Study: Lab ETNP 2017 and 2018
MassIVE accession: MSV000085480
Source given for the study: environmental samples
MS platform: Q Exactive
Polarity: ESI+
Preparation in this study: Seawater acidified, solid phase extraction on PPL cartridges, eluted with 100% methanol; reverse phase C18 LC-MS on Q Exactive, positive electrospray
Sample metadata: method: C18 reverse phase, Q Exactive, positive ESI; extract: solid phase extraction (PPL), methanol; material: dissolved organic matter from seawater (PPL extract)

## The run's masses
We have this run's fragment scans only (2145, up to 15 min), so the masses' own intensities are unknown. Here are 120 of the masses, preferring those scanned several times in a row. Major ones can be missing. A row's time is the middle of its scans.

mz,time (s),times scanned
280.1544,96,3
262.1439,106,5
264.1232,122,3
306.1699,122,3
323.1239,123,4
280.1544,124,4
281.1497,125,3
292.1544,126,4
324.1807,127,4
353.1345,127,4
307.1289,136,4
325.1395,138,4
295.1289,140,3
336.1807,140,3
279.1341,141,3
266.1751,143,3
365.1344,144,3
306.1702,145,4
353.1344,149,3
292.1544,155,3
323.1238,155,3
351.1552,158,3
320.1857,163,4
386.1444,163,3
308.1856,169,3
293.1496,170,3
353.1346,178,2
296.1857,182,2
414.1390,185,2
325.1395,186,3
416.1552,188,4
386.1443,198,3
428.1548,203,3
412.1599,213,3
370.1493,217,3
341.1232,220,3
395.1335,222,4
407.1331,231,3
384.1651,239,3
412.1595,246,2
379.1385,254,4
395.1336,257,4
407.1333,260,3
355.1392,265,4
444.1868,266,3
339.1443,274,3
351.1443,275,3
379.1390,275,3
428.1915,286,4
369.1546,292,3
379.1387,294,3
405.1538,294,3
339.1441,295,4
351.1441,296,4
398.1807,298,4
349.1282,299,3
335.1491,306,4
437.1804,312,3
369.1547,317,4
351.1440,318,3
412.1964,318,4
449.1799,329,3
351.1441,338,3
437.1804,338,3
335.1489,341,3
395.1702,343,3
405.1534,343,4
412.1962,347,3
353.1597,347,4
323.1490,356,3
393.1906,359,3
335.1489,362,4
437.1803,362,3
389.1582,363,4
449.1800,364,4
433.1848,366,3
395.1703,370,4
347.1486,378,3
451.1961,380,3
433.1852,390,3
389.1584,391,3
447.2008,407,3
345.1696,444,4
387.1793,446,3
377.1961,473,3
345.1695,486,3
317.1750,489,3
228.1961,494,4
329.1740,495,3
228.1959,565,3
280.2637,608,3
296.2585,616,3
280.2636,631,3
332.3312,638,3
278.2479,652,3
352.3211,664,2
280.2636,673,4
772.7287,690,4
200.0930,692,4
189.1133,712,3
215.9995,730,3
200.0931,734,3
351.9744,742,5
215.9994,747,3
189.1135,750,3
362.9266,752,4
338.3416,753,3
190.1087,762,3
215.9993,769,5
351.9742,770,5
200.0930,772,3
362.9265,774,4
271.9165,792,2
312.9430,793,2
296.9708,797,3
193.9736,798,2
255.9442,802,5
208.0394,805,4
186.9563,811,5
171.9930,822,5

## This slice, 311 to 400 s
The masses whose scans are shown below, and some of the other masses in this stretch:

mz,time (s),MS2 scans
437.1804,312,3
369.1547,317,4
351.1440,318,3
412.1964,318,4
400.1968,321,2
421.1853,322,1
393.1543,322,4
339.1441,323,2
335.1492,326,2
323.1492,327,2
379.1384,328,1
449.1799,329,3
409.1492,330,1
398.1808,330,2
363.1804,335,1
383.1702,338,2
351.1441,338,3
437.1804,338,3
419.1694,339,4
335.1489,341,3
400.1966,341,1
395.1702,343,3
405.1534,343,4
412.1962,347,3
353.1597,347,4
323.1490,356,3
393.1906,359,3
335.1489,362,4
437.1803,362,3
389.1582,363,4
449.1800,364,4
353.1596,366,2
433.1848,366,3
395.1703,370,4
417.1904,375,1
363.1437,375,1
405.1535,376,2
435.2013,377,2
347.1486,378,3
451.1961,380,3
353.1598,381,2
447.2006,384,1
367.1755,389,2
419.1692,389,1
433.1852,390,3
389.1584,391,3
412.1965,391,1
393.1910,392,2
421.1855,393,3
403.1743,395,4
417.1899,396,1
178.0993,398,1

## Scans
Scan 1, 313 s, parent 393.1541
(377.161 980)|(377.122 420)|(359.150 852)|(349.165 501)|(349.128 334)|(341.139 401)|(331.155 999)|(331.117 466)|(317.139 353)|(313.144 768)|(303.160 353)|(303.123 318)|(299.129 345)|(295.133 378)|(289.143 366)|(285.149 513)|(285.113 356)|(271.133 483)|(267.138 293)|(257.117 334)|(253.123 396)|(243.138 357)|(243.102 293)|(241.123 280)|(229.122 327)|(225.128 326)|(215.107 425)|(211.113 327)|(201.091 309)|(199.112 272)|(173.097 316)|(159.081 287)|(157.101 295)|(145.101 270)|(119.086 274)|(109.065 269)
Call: Tentative composition C20H25O8+. Estimated probability 0.86.
Assigned peaks: 349.165 C19H25O6+ | 349.128 C18H21O7+ | 331.155 C19H23O5+ | 331.117 C18H19O6+ | 317.139 C18H21O5+ | 313.144 C19H21O4+ | 303.160 C18H23O4+ | 303.123 C17H19O5+ | 299.129 C18H19O4+ | 295.133 C19H19O3+ | 289.143 C17H21O4+ | 285.149 C18H21O3+ | 285.113 C17H17O4+ | 271.133 C17H19O3+ | 267.138 C18H19O2+ | 257.117 C16H17O3+ | 253.123 C17H17O2+ | 243.138 C16H19O2+ | 243.102 C15H15O3+ | 241.123 C16H17O2+ | 229.122 C15H17O2+ | 225.128 C16H17O+ | 215.107 C14H15O2+ | 211.113 C15H15O+ | 201.091 C13H13O2+ | 199.112 C14H15O+ | 173.097 C12H13O+ | 159.081 C11H11O+ | 157.101 C12H13+ | 145.101 C11H13+ | 119.086 C9H11+ | 109.065 C7H9O+

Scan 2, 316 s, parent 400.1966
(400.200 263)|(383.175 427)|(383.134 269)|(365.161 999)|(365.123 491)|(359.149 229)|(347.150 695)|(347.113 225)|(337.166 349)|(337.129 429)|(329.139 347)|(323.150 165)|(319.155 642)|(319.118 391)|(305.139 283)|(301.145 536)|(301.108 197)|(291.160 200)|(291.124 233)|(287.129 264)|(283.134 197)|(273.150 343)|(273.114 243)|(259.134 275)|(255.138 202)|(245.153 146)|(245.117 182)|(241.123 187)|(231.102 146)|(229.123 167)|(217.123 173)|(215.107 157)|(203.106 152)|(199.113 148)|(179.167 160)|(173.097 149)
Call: Ion C19H30NO8+, likely [M+NH4]+ of C19H26O8; structure open. Estimated probability 0.98.
Assigned peaks: 400.200 C19H30NO8+ precursor | 347.150 C19H23O6+ | 337.166 C18H25O6+ | 337.129 C17H21O7+ | 329.139 C19H21O5+ | 319.118 C17H19O6+ | 305.139 C17H21O5+ | 301.145 C18H21O4+ | 301.108 C17H17O5+ | 291.160 C17H23O4+ | 291.124 C16H19O5+ | 287.129 C17H19O4+ | 283.134 C18H19O3+ | 273.150 C17H21O3+ | 255.138 C17H19O2+ | 245.153 C16H21O2+ | 241.123 C16H17O2+ | 217.123 C14H17O2+ | 215.107 C14H15O2+ | 199.113 C14H15O+ | 173.097 C12H13O+

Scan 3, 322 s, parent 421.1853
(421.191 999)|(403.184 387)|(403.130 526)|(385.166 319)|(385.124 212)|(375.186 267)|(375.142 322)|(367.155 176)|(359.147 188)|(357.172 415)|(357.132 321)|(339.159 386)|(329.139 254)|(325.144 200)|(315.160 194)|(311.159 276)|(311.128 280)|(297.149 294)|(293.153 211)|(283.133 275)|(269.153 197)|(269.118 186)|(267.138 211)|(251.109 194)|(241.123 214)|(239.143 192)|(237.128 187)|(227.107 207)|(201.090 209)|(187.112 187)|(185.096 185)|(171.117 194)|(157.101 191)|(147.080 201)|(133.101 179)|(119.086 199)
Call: Tentative composition C22H29O8+. Estimated probability 0.81.
Assigned peaks: 421.191 C22H29O8+ precursor | 385.166 C22H25O6+ | 339.159 C21H23O4+ | 329.139 C19H21O5+ | 325.144 C20H21O4+ | 315.160 C19H23O4+ | 311.128 C19H19O4+ | 297.149 C19H21O3+ | 293.153 C20H21O2+ | 283.133 C18H19O3+ | 269.153 C18H21O2+ | 269.118 C17H17O3+ | 267.138 C18H19O2+ | 241.123 C16H17O2+ | 239.143 C17H19O+ | 237.128 C17H17O+ | 227.107 C15H15O2+ | 201.090 C13H13O2+ | 187.112 C13H15O+ | 185.096 C13H13O+ | 171.117 C13H15+ | 157.101 C12H13+ | 147.080 C10H11O+ | 133.101 C10H13+ | 119.086 C9H11+

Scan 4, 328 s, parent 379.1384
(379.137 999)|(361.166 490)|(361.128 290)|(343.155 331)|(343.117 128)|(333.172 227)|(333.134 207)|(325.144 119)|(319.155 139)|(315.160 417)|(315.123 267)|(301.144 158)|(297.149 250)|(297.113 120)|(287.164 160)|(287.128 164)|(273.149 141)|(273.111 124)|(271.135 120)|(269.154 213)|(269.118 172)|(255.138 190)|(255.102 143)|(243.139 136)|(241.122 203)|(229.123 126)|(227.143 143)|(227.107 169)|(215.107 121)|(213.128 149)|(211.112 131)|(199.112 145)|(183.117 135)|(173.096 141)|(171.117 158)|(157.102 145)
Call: Precursor loses H2O to 361.128, 2 H2O to 343.117, CH2O2 to 333.134, CH2O2 + H2O to 315.123. By mass alone: 171.117 C13H15+, 157.102 C12H13+.

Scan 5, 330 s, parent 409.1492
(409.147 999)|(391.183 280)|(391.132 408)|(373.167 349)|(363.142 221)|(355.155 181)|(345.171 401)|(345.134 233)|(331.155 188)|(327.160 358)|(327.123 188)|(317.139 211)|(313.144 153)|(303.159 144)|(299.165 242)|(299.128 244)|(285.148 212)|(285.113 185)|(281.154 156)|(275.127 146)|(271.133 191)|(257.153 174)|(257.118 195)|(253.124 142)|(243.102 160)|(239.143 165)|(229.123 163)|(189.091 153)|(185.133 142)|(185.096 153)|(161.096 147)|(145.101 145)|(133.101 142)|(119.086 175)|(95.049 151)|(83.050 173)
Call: Composition C20H25O9+; not identified further. Estimated probability 0.99.
Assigned peaks: 409.147 C20H25O9+ precursor | 345.134 C19H21O6+ | 331.155 C19H23O5+ | 327.123 C19H19O5+ | 317.139 C18H21O5+ | 313.144 C19H21O4+ | 303.159 C18H23O4+ | 299.128 C18H19O4+ | 285.148 C18H21O3+ | 285.113 C17H17O4+ | 275.127 C16H19O4+ | 271.133 C17H19O3+ | 257.153 C17H21O2+ | 243.102 C15H15O3+ | 239.143 C17H19O+ | 229.123 C15H17O2+ | 189.091 C12H13O2+ | 185.133 C14H17+ | 185.096 C13H13O+ | 161.096 C11H13O+ | 145.101 C11H13+ | 133.101 C10H13+ | 119.086 C9H11+ | 95.049 C6H7O+ | 83.050 C5H7O+

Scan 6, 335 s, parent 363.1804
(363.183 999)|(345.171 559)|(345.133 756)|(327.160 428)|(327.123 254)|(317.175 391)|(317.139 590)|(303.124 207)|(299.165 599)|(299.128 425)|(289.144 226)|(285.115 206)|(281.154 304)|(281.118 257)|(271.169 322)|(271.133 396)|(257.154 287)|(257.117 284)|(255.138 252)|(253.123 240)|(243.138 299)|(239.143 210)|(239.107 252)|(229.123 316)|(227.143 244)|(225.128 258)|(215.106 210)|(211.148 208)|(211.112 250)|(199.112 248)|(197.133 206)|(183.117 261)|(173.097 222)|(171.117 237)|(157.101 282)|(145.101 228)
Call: Ion C20H27O6+, likely [M+H]+ of C20H26O6; structure open. Estimated probability 0.90.
Assigned peaks: 363.183 C20H27O6+ precursor | 345.171 C20H25O5+ | 327.160 C20H23O4+ | 317.175 C19H25O4+ | 317.139 C18H21O5+ | 299.165 C19H23O3+ | 299.128 C18H19O4+ | 289.144 C17H21O4+ | 281.154 C19H21O2+ | 281.118 C18H17O3+ | 271.169 C18H23O2+ | 271.133 C17H19O3+ | 257.154 C17H21O2+ | 257.117 C16H17O3+ | 255.138 C17H19O2+ | 253.123 C17H17O2+ | 243.138 C16H19O2+ | 239.143 C17H19O+ | 229.123 C15H17O2+ | 227.143 C16H19O+ | 225.128 C16H17O+ | 215.106 C14H15O2+ | 211.148 C16H19+ | 211.112 C15H15O+ | 199.112 C14H15O+ | 197.133 C15H17+ | 183.117 C14H15+ | 173.097 C12H13O+ | 171.117 C13H15+ | 157.101 C12H13+ | 145.101 C11H13+

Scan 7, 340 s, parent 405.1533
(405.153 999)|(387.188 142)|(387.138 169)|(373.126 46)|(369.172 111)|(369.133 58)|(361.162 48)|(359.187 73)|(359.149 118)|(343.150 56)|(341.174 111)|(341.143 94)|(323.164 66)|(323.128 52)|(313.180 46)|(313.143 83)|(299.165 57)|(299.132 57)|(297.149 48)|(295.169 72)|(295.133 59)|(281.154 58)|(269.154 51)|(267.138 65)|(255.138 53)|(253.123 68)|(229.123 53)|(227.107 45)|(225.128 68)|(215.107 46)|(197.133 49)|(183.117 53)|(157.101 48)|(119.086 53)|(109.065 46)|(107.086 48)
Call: Composition C19H26NaO8+; not identified further. Another ion of the same compound would help confirm this.

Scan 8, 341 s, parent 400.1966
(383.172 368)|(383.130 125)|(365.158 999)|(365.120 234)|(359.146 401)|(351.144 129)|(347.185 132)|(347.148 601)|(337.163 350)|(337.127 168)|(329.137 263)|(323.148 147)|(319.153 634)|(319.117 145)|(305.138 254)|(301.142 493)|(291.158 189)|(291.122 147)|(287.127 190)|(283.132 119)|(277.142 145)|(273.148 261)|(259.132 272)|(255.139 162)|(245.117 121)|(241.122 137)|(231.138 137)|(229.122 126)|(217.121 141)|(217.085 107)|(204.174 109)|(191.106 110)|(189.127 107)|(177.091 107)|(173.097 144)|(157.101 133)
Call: Ion C19H30NO8+, likely [M+NH4]+ of C19H26O8; structure open.

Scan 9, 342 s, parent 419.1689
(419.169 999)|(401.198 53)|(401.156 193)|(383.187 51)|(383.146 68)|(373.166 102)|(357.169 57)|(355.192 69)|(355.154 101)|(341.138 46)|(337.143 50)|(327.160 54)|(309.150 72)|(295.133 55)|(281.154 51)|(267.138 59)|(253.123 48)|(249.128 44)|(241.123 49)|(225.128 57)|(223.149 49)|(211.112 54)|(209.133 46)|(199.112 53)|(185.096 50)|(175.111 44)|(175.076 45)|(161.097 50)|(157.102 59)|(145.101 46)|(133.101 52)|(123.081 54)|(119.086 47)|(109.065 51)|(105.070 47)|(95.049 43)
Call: Tentative composition C22H27O8+. Estimated probability 0.73.
Assigned peaks: 419.169 C22H27O8+ precursor | 373.166 C21H25O6+ | 355.154 C21H23O5+ | 341.138 C20H21O5+ | 337.143 C21H21O4+ | 327.160 C20H23O4+ | 309.150 C20H21O3+ | 295.133 C19H19O3+ | 281.154 C19H21O2+ | 267.138 C18H19O2+ | 253.123 C17H17O2+ | 249.128 C18H17O+ | 241.123 C16H17O2+ | 225.128 C16H17O+ | 223.149 C17H19+ | 211.112 C15H15O+ | 209.133 C16H17+ | 199.112 C14H15O+ | 185.096 C13H13O+ | 175.111 C12H15O+ | 175.076 C11H11O2+ | 161.097 C11H13O+ | 157.102 C12H13+ | 145.101 C11H13+ | 133.101 C10H13+ | 123.081 C8H11O+ | 119.086 C9H11+ | 109.065 C7H9O+ | 105.070 C8H9+ | 95.049 C6H7O+

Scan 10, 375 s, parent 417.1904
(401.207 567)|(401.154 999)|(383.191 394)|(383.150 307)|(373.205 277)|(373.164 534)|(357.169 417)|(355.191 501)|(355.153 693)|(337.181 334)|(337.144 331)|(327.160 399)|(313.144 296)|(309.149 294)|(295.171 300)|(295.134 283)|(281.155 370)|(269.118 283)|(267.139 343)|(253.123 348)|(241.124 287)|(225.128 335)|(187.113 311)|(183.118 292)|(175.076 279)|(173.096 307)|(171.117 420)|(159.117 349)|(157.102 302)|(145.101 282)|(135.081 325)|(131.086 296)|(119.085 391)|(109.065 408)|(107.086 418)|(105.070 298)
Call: Ion C23H29O7+, likely [M+H]+ of C23H28O7; structure open. This scan alone may not settle the call. Estimated probability 0.77.
Assigned peaks: 383.150 C22H23O6+ | 373.164 C21H25O6+ | 357.169 C21H25O5+ | 355.191 C22H27O4+ | 355.153 C21H23O5+ | 337.181 C22H25O3+ | 337.144 C21H21O4+ | 327.160 C20H23O4+ | 313.144 C19H21O4+ | 309.149 C20H21O3+ | 269.118 C17H17O3+ | 267.139 C18H19O2+ | 253.123 C17H17O2+ | 225.128 C16H17O+ | 187.113 C13H15O+ | 183.118 C14H15+ | 175.076 C11H11O2+ | 173.096 C12H13O+ | 171.117 C13H15+ | 159.117 C12H15+ | 157.102 C12H13+ | 145.101 C11H13+ | 135.081 C9H11O+ | 131.086 C10H11+ | 119.085 C9H11+ | 109.065 C7H9O+ | 107.086 C8H11+ | 105.070 C8H9+

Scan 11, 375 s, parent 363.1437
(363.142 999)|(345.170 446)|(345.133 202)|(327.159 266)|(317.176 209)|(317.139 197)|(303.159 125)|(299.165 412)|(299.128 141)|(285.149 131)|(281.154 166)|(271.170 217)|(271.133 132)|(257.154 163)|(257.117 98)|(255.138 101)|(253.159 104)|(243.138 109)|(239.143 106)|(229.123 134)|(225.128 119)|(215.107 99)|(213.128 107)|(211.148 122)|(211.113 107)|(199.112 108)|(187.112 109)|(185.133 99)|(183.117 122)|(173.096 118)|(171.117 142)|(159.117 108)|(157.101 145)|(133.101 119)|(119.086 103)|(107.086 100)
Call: Precursor loses H2O to 345.133, CH2O2 to 317.139, CH2O2 + H2O to 299.128, C6H8O6 to 187.112. By mass alone: 171.117 C13H15+, 159.117 C12H15+, 157.101 C12H13+, 133.101 C10H13+, 119.086 C9H11+, 107.086 C8H11+.

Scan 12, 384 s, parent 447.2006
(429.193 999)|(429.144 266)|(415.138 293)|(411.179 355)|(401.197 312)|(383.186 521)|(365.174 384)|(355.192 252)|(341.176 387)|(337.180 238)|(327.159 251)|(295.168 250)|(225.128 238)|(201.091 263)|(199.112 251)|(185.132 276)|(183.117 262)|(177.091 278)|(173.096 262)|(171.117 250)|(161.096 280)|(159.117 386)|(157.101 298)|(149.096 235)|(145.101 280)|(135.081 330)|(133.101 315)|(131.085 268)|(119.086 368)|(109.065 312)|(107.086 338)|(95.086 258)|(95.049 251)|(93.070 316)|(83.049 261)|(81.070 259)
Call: Tentative composition C24H31O8+. Estimated probability 0.82.
Assigned peaks: 411.179 C24H27O6+ | 401.197 C23H29O6+ | 383.186 C23H27O5+ | 365.174 C23H25O4+ | 355.192 C22H27O4+ | 341.176 C21H25O4+ | 337.180 C22H25O3+ | 327.159 C20H23O4+ | 225.128 C16H17O+ | 201.091 C13H13O2+ | 199.112 C14H15O+ | 185.132 C14H17+ | 183.117 C14H15+ | 177.091 C11H13O2+ | 173.096 C12H13O+ | 171.117 C13H15+ | 161.096 C11H13O+ | 159.117 C12H15+ | 157.101 C12H13+ | 149.096 C10H13O+ | 145.101 C11H13+ | 135.081 C9H11O+ | 133.101 C10H13+ | 131.085 C10H11+ | 119.086 C9H11+ | 109.065 C7H9O+ | 107.086 C8H11+ | 95.086 C7H11+ | 95.049 C6H7O+ | 93.070 C7H9+ | 83.049 C5H7O+ | 81.070 C6H9+

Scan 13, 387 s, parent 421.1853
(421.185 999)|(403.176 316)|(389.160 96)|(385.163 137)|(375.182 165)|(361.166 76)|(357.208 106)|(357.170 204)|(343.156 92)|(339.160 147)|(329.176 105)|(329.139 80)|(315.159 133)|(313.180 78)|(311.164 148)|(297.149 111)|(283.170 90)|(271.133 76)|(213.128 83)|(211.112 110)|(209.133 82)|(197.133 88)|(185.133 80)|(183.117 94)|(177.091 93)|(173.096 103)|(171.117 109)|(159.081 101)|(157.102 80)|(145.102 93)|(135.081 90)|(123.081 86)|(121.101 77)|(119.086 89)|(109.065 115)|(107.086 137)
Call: Ion C22H29O8+, likely [M+H]+ of C22H28O8; structure open. Estimated probability 0.84.
Possible structures for C22H28O8 [M+H]+ (probability): CC1CC12C(=O)C1=C(C(=O)C2O)C2(C)CCCC(C)(CC(=O)O)C2C(O)C1OC=O: 0.10 | not listed: 0.90
Assigned peaks: 421.185 C22H29O8+ precursor | 403.176 C22H27O7+ | 389.160 C21H25O7+ | 357.170 C21H25O5+ | 339.160 C21H23O4+ | 329.139 C19H21O5+ | 315.159 C19H23O4+ | 313.180 C20H25O3+ | 311.164 C20H23O3+ | 297.149 C19H21O3+ | 283.170 C19H23O2+ | 271.133 C17H19O3+ | 213.128 C15H17O+ | 211.112 C15H15O+ | 209.133 C16H17+ | 197.133 C15H17+ | 185.133 C14H17+ | 183.117 C14H15+ | 177.091 C11H13O2+ | 173.096 C12H13O+ | 171.117 C13H15+ | 159.081 C11H11O+ | 157.102 C12H13+ | 145.102 C11H13+ | 135.081 C9H11O+ | 123.081 C8H11O+ | 121.101 C9H13+ | 119.086 C9H11+ | 109.065 C7H9O+ | 107.086 C8H11+

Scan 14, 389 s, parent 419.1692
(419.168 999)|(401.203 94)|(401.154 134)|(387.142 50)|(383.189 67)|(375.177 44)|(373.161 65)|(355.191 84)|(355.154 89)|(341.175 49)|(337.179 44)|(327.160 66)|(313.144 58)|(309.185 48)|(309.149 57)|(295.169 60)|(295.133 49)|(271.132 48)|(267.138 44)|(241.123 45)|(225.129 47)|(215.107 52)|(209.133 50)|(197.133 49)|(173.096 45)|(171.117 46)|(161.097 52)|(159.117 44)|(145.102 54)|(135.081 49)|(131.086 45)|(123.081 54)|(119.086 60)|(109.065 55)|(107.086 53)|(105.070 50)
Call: Tentative composition C22H27O8+. Estimated probability 0.73.
Assigned peaks: 419.168 C22H27O8+ precursor | 355.154 C21H23O5+ | 341.175 C21H25O4+ | 327.160 C20H23O4+ | 313.144 C19H21O4+ | 309.149 C20H21O3+ | 295.169 C20H23O2+ | 295.133 C19H19O3+ | 271.132 C17H19O3+ | 267.138 C18H19O2+ | 241.123 C16H17O2+ | 215.107 C14H15O2+ | 209.133 C16H17+ | 197.133 C15H17+ | 173.096 C12H13O+ | 171.117 C13H15+ | 161.097 C11H13O+ | 159.117 C12H15+ | 145.102 C11H13+ | 135.081 C9H11O+ | 131.086 C10H11+ | 123.081 C8H11O+ | 119.086 C9H11+ | 109.065 C7H9O+ | 107.086 C8H11+ | 105.070 C8H9+

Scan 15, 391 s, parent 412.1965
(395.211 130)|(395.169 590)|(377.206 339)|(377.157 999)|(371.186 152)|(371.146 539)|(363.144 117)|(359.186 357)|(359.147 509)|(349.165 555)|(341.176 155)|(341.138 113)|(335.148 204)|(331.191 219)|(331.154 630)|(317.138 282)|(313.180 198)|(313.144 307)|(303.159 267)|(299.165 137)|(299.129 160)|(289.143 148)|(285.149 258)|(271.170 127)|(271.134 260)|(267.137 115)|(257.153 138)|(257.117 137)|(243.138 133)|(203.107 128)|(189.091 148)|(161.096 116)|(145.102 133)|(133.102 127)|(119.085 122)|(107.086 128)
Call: Ion C20H30NO8+, likely [M+NH4]+ of C20H26O8; structure open. Estimated probability 0.95.
Assigned peaks: 363.144 C19H23O7+ | 349.165 C19H25O6+ | 341.138 C20H21O5+ | 331.154 C19H23O5+ | 317.138 C18H21O5+ | 313.144 C19H21O4+ | 303.159 C18H23O4+ | 299.165 C19H23O3+ | 299.129 C18H19O4+ | 289.143 C17H21O4+ | 285.149 C18H21O3+ | 271.170 C18H23O2+ | 271.134 C17H19O3+ | 267.137 C18H19O2+ | 257.153 C17H21O2+ | 243.138 C16H19O2+ | 203.107 C13H15O2+ | 189.091 C12H13O2+ | 161.096 C11H13O+ | 145.102 C11H13+ | 133.102 C10H13+ | 119.085 C9H11+ | 107.086 C8H11+

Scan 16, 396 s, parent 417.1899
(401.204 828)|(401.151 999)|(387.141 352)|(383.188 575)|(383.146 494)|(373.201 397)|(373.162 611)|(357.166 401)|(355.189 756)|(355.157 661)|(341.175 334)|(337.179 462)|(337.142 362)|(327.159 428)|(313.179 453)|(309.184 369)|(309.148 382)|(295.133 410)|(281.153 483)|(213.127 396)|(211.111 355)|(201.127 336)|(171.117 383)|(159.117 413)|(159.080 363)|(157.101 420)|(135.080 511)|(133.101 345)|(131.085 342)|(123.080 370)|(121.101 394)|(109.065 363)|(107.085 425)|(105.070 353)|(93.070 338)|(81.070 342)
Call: Composition C23H29O7+; not identified further. This scan alone may not settle the call. Estimated probability 0.94.
Assigned peaks: 373.201 C22H29O5+ | 341.175 C21H25O4+ | 337.179 C22H25O3+ | 327.159 C20H23O4+ | 313.179 C20H25O3+ | 295.133 C19H19O3+ | 281.153 C19H21O2+ | 213.127 C15H17O+ | 211.111 C15H15O+ | 201.127 C14H17O+ | 171.117 C13H15+ | 159.117 C12H15+ | 159.080 C11H11O+ | 157.101 C12H13+ | 135.080 C9H11O+ | 133.101 C10H13+ | 131.085 C10H11+ | 123.080 C8H11O+ | 121.101 C9H13+ | 109.065 C7H9O+ | 107.085 C8H11+ | 105.070 C8H9+ | 93.070 C7H9+ | 81.070 C6H9+

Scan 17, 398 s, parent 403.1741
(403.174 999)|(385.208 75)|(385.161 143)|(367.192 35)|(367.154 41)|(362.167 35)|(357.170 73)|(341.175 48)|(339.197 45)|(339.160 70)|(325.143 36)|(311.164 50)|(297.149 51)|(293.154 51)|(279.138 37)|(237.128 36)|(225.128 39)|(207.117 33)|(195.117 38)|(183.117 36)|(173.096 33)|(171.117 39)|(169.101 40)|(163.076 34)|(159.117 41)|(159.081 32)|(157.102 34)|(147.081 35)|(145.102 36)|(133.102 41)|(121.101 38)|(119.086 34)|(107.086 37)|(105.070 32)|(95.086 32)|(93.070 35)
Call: Composition C22H27O7+; not identified further. This scan alone may not settle the call. Estimated probability 0.92.
Assigned peaks: 403.174 C22H27O7+ precursor | 367.154 C22H23O5+ | 357.170 C21H25O5+ | 341.175 C21H25O4+ | 339.160 C21H23O4+ | 325.143 C20H21O4+ | 311.164 C20H23O3+ | 297.149 C19H21O3+ | 293.154 C20H21O2+ | 279.138 C19H19O2+ | 237.128 C17H17O+ | 225.128 C16H17O+ | 207.117 C16H15+ | 195.117 C15H15+ | 183.117 C14H15+ | 173.096 C12H13O+ | 171.117 C13H15+ | 169.101 C13H13+ | 163.076 C10H11O2+ | 159.117 C12H15+ | 159.081 C11H11O+ | 157.102 C12H13+ | 147.081 C10H11O+ | 145.102 C11H13+ | 133.102 C10H13+ | 121.101 C9H13+ | 119.086 C9H11+ | 107.086 C8H11+ | 105.070 C8H9+ | 95.086 C7H11+ | 93.070 C7H9+

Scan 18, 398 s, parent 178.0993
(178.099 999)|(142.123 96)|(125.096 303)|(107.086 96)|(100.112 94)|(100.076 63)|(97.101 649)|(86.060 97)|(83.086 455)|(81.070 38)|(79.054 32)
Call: Tentatively 8-chlorooctanamide, NC(=O)CCCCCCCCl (C8H16ClNO, [M+H]+). Estimated probability 0.64. Class: Fatty Acyls.
Possible structures for C8H16ClNO [M+H]+ (probability): 8-chlorooctanamide, NC(=O)CCCCCCCCl: 0.64 | not listed: 0.36
Assigned peaks: 178.099 C8H17ClNO+ precursor | 142.123 C8H16NO+ | 100.112 C6H14N+ | 100.076 C5H10NO+ | 97.101 C7H13+ | 86.060 C4H8NO+ | 83.086 C6H11+ | 81.070 C6H9+ | 79.054 C6H7+

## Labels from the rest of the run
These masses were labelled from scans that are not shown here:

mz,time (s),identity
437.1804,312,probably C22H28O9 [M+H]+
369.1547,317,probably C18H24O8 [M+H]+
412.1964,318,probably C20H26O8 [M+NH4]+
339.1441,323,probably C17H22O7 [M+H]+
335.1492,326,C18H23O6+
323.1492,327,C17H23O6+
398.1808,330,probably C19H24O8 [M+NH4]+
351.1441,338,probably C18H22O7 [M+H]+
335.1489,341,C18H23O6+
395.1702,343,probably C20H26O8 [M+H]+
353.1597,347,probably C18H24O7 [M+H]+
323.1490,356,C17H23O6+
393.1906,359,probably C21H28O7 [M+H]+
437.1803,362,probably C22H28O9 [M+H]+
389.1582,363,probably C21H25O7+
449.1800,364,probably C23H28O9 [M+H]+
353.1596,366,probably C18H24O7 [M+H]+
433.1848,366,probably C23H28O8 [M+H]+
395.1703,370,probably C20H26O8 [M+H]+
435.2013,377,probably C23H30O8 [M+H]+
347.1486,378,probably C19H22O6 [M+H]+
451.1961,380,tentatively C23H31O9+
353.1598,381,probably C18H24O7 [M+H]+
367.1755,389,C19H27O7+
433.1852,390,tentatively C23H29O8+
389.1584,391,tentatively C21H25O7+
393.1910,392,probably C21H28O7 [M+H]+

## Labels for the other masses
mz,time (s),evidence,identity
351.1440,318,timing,probably [M+H-H2O]+ of the molecule that gives 369.1547 (C18H24O8)
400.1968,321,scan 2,probably C19H26O8 [M+NH4]+
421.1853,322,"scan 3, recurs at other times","tentatively C22H29O8+ (perhaps background, or a peak's tail)"
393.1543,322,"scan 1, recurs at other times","tentatively C20H25O8+ (perhaps background, or a peak's tail)"
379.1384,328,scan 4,not assigned
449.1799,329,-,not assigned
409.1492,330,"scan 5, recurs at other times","C20H25O9+ (perhaps background, or a peak's tail)"
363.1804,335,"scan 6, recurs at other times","probably C20H26O6 [M+H]+ (perhaps background, or a peak's tail)"
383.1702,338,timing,probably [M+H]+ of the molecule that gives 400.1966 (C19H26O8)
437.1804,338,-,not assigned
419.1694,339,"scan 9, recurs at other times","tentatively C22H27O8+ (perhaps background, or a peak's tail)"
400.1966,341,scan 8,probably C19H26O8 [M+NH4]+
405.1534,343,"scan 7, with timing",probably [M+Na]+ of the molecule that gives 400.1966 (C19H26O8)
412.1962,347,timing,probably [M+NH4]+ of the molecule that gives 395.1702 (C20H26O8)
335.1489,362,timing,probably [M+H-H2O]+ of the molecule that gives 353.1596 (C18H24O7)
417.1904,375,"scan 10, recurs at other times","probably C23H28O7 [M+H]+ (perhaps background, or a peak's tail)"
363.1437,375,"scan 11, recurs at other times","not assigned (perhaps background, or a peak's tail)"
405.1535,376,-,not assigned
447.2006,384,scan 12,tentatively C24H31O8+
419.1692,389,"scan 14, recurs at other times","tentatively C22H27O8+ (perhaps background, or a peak's tail)"
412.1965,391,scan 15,probably C20H26O8 [M+NH4]+
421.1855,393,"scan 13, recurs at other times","probably C22H28O8 [M+H]+ (perhaps background, or a peak's tail)"
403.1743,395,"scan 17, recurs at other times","probably C22H27O7+ (perhaps background, or a peak's tail)"
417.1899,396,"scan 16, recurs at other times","probably C23H29O7+ (perhaps background, or a peak's tail)"
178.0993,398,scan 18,"tentatively 8-chlorooctanamide, C8H16ClNO [M+H]+"

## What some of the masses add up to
- At 317 s, 2 masses probably come from one molecule, C18H24O8: 369.1547 [M+H]+ and 351.1440 [M+H-H2O]+.
- At 341 s, 3 masses probably come from one molecule, C19H26O8: 400.1966 [M+NH4]+, 383.1702 [M+H]+ and 405.1534 [M+Na]+.
- At 343 s, 2 masses probably come from one molecule, C20H26O8: 395.1702 [M+H]+ and 412.1962 [M+NH4]+.
- At 366 s, 2 masses probably come from one molecule, C18H24O7: 353.1596 [M+H]+ and 335.1489 [M+H-H2O]+.